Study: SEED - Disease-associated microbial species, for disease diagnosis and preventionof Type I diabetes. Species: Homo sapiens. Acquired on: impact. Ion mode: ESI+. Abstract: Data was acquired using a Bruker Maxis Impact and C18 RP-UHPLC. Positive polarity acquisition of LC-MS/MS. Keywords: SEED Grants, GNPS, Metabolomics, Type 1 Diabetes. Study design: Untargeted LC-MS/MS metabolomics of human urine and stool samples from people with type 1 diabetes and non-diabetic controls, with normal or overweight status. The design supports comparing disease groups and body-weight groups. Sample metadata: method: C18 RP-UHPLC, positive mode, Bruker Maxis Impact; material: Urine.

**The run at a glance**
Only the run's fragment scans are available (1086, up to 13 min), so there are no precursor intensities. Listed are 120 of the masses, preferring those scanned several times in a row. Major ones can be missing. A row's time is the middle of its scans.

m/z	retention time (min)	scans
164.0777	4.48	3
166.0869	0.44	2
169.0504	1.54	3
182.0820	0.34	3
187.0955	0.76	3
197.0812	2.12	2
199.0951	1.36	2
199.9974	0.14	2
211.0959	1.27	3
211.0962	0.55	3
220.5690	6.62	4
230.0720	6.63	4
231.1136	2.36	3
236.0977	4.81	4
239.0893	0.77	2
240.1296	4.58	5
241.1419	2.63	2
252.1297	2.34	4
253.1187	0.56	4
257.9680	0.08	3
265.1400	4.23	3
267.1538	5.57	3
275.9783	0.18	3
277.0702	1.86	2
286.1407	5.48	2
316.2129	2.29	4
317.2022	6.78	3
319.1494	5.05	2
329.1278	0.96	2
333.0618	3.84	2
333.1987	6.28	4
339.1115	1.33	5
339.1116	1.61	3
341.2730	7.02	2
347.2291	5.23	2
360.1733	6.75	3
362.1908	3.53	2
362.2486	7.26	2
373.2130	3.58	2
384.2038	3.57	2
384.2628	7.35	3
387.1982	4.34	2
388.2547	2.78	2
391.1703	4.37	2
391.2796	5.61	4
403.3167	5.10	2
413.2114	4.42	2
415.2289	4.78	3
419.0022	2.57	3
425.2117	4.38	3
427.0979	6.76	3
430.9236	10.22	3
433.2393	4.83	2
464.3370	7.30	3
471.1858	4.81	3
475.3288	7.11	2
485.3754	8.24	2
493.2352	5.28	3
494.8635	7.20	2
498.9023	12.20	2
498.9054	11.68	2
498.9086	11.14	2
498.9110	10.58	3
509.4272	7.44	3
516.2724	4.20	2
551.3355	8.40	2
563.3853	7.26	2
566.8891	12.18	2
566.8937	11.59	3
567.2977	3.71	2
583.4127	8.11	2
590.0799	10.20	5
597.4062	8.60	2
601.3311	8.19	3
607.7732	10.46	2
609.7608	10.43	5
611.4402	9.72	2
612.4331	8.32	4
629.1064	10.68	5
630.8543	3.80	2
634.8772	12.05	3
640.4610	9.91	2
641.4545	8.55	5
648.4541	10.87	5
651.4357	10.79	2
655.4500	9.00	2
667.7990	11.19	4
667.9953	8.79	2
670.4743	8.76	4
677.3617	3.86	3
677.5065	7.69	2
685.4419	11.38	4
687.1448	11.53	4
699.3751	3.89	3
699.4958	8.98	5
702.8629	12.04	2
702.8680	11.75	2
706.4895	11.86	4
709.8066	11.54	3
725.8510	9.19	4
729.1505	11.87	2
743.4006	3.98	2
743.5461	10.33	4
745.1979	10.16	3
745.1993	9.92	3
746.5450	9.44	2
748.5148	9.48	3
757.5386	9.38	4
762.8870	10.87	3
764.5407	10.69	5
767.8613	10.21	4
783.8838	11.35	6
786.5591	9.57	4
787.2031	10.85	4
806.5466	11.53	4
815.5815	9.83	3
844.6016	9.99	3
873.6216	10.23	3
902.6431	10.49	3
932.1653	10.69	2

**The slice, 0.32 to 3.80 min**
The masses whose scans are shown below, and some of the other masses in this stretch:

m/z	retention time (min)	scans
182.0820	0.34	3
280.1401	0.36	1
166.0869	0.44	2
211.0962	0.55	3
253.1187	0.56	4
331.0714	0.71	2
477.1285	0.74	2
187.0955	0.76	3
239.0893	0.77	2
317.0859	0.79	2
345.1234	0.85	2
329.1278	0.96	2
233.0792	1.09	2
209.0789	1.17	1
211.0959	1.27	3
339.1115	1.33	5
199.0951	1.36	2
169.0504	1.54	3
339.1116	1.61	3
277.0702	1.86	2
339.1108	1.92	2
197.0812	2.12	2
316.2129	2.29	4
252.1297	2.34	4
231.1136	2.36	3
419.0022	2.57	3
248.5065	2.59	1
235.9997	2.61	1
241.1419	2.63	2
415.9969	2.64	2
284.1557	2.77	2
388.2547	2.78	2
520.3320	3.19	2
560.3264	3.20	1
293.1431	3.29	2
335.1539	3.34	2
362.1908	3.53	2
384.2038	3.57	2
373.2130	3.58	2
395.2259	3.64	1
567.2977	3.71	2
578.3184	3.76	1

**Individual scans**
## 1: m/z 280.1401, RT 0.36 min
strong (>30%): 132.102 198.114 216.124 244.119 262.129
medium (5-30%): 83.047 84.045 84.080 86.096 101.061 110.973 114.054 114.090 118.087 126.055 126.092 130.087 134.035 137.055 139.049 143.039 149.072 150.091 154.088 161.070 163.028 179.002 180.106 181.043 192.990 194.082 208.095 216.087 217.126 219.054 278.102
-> Ion C11H22NO7+, likely [M+H]+ of C11H21NO7; structure open. Confidence 0.77.
Fragment ions:
  262.129 C11H20NO6+ (loss of H2O)
  244.119 C11H18NO5+ (loss of 2 H2O)
  216.124 C10H18NO4+ (loss of CH2O2 + H2O)
  216.087 C9H14NO5+
  198.114 C10H16NO3+
  194.082 C10H12NO3+
  154.088 C8H12NO2+
  150.091 C9H12NO+
  132.102 C6H14NO2+
  130.087 C6H12NO2+
  126.092 C7H12NO+
  126.055 C6H8NO2+
  118.087 C5H12NO2+
  114.090 C6H12NO+
  114.054 C5H8NO2+
  101.061 C5H9O2+
  86.096 C5H12N+
  84.080 C5H10N+
  84.045 C4H6NO+
Structure candidates for C11H21NO7 [M+H]+, most likely first:
  CC(C)C(NCC(=O)C(O)C(O)C(O)CO)C(=O)O: 0.14
  N-(1-Deoxy-1-fructosyl)valine, CC(C)C(NCC1(O)OC(CO)C(O)C1O)C(=O)O: 0.08
  N-(1-deoxy-fructopyranos-1-yl)-valine betaine, CC(C)C(NCC1(O)OCC(O)C(O)C1O)C(=O)O: 0.07
  something else: 0.71

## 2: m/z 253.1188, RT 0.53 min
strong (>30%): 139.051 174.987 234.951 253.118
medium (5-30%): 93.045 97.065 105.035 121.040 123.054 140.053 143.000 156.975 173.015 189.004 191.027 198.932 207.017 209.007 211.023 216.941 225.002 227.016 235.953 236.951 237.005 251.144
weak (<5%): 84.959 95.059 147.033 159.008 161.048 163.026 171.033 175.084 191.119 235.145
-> Ion formula probably C12H17N2O4+.

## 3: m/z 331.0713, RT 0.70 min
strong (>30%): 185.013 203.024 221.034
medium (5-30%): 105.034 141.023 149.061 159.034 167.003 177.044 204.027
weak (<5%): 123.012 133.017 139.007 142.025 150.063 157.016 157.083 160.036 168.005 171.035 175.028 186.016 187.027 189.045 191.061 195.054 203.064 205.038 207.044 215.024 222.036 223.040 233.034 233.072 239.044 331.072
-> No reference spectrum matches. Tentative formulas, best first: C11H15N4O6S+, score 0.26. Mass differences fit C6H10O4 to 185.013.

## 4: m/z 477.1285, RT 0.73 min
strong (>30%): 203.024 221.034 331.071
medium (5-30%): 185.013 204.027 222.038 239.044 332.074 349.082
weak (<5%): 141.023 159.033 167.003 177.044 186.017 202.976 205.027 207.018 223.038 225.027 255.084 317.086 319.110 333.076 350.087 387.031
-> Reads as metal adduct ion. Confidence 0.73.

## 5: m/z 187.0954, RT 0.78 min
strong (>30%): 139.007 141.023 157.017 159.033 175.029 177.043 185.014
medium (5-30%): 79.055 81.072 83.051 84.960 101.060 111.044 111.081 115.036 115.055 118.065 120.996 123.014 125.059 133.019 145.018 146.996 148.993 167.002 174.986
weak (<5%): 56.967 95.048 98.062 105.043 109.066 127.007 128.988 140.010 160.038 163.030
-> Ion formula probably C9H15O4+. The call may need more than this one scan. Much of the strong signal is not assigned to this ion.

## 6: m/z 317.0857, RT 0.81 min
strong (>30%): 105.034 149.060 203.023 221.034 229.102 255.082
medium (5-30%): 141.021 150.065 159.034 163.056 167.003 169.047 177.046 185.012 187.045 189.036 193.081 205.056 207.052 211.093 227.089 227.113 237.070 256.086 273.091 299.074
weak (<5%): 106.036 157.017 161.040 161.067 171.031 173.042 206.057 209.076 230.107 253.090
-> Ion formula probably C12H14N4NaO5+. Another ion of the same compound would help confirm this. Confidence 0.68.
Fragment ions:
  299.074 C12H12N4NaO4+ (loss of H2O)
  227.089 C10H12N4NaO+ (loss of C2H2O4)
  149.060 C9H9O2+
  105.034 C7H5O+

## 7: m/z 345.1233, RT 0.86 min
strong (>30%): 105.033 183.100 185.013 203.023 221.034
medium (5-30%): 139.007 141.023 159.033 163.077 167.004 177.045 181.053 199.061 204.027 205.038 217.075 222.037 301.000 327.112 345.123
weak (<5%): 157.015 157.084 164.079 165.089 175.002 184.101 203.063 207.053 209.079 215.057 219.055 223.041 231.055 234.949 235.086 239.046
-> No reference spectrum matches. Tentative formulas, best first: C12H27O7P2+, score 0.69; C13H21N4O5S+, score 0.13; C14H22N2O6P+, score 0.10. If right, neutral C12H26O7P2, [M+H]+. Assuming C12H27O7P2+: fragment formulas: 327.112 C12H25O6P2+, 239.046 C4H17O7P2+, 231.055 C6H17O5P2+, 221.034 C4H15O6P2+, 217.075 C6H19O4P2+, 205.038 C4H15O5P2+, 203.023 C4H13O5P2+, 185.013 C4H11O4P2+, 183.100 C10H15O3+, 163.077 C10H11O2+, 159.033 C3H13O3P2+, 105.033 C7H5O+. Mass differences fit H2O to 327.112.

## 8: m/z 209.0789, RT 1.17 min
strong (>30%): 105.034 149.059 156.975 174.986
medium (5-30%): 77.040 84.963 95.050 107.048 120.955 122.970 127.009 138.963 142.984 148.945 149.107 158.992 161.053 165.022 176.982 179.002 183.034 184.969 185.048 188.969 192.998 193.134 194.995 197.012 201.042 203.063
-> The ion is C11H13O4+. A better scan would help confirm this. Much of the strong signal is not assigned to this ion.

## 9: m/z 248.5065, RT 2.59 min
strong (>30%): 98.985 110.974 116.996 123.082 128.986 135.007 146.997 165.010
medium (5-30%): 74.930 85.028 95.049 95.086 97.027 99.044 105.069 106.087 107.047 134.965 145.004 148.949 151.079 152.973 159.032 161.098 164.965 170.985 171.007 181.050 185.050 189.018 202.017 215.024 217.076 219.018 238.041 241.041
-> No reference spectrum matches. No formula scored well.

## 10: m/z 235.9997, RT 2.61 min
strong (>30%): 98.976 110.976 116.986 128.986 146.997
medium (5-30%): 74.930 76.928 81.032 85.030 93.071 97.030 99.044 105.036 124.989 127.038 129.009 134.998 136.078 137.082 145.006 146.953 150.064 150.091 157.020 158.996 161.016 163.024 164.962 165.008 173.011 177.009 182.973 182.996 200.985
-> Reads as calcium adduct ion (CaC6H11NO4Cl+). Confidence 0.68.

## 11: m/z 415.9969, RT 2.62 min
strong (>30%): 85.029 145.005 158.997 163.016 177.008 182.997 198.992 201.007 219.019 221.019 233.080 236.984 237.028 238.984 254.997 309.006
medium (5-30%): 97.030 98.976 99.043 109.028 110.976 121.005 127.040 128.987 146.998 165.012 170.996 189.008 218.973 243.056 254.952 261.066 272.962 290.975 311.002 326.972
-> Reads as metal adduct ion. Confidence 0.57.

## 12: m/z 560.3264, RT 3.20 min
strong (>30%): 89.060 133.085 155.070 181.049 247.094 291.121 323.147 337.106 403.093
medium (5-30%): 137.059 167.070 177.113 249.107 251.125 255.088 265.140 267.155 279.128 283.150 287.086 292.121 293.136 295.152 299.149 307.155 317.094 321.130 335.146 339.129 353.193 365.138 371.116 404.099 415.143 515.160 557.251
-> Ion C24H50NO13+, likely [M+NH4]+ of C24H46O13; structure open. A better scan would help confirm this. Confidence 0.91.
Fragment ions:
  307.155 C17H23O5+
  299.149 C15H23O6+
  295.152 C16H23O5+
  292.121 C15H18NO5+
  291.121 C16H19O5+
  283.150 C22H19+
  255.088 C12H15O6+
  251.125 C14H19O4+
  247.094 C14H15O4+
  181.049 C9H9O4+
  177.113 C8H17O4+
  167.070 C9H11O3+
  155.070 C8H11O3+
  137.059 C8H9O2+
  133.085 C6H13O3+
  89.060 C4H9O2+

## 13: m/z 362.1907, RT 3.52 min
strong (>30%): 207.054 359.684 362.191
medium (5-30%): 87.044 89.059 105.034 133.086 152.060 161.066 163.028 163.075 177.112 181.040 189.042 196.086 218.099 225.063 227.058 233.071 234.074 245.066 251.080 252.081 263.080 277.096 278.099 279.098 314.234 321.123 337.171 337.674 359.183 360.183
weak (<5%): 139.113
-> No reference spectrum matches. No formula scored well. Low-mass fragments fit 89.059 C4H9O2+, 87.044 C4H7O2+. Commonly read as 89.059 (polyethylene glycol unit), though other structures fit.

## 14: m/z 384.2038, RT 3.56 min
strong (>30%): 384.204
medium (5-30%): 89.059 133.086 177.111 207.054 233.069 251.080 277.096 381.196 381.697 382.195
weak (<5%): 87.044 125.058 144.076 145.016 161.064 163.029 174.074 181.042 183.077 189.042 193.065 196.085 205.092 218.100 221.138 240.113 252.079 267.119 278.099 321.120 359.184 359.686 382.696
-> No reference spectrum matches. No formula scored well. Low-mass fragments fit 89.059 C4H9O2+, 87.044 C4H7O2+. Commonly read as 89.059 (polyethylene glycol unit), though other structures fit.

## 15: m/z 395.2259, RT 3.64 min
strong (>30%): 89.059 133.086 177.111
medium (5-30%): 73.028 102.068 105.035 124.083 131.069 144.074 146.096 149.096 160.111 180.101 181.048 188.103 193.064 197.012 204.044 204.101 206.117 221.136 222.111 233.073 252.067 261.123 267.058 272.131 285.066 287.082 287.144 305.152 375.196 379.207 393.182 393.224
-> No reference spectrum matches. No formula scored well. Low-mass fragments fit 89.059 C4H9O2+, 73.028 C3H5O2+. Commonly read as 89.059 (polyethylene glycol unit), though other structures fit.

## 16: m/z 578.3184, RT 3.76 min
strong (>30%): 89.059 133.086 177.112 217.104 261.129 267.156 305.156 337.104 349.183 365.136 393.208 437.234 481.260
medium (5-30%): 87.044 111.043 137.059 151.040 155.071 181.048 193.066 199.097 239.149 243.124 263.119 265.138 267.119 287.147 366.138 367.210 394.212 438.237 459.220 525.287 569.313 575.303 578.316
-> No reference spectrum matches. No formula scored well. Low-mass fragments fit 89.059 C4H9O2+, 87.044 C4H7O2+. Commonly read as 89.059 (polyethylene glycol unit), though other structures fit.

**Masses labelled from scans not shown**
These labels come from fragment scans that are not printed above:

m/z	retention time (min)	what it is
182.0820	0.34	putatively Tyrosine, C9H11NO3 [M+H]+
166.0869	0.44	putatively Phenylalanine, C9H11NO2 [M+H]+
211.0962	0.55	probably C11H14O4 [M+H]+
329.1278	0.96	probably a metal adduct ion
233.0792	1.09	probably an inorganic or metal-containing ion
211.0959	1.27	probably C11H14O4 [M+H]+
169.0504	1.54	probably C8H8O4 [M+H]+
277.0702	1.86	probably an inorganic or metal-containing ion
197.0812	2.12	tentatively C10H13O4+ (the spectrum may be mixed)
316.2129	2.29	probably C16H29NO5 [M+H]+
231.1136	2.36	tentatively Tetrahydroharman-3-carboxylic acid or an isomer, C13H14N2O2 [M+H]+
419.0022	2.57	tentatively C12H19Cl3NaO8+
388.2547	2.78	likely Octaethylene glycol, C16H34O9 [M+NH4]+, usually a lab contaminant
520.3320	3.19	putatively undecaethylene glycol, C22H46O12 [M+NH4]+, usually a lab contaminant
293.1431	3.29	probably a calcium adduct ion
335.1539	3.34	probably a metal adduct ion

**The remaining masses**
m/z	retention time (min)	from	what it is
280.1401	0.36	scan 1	probably C11H21NO7 [M+H]+
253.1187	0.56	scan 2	tentatively C12H17N2O4+
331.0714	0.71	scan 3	not assigned
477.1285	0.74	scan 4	probably a metal adduct ion
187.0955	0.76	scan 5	tentatively C9H15O4+ (the spectrum may be mixed)
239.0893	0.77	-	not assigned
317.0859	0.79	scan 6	tentatively C12H14N4NaO5+
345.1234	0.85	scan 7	not assigned
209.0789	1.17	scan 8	probably C11H13O4+ (the spectrum may be mixed)
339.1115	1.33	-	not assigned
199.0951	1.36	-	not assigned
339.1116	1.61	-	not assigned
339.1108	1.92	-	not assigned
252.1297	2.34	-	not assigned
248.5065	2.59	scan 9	not assigned
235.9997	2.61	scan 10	probably a calcium adduct ion
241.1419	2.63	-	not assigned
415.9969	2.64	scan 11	probably a metal adduct ion
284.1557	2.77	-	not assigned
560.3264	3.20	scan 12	probably C24H46O13 [M+NH4]+
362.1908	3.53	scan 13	not assigned
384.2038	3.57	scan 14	not assigned
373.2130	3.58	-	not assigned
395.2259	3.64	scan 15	not assigned
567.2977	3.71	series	likely a PEG-type polymer or detergent, one of a series with steps of C2H4O
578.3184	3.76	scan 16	not assigned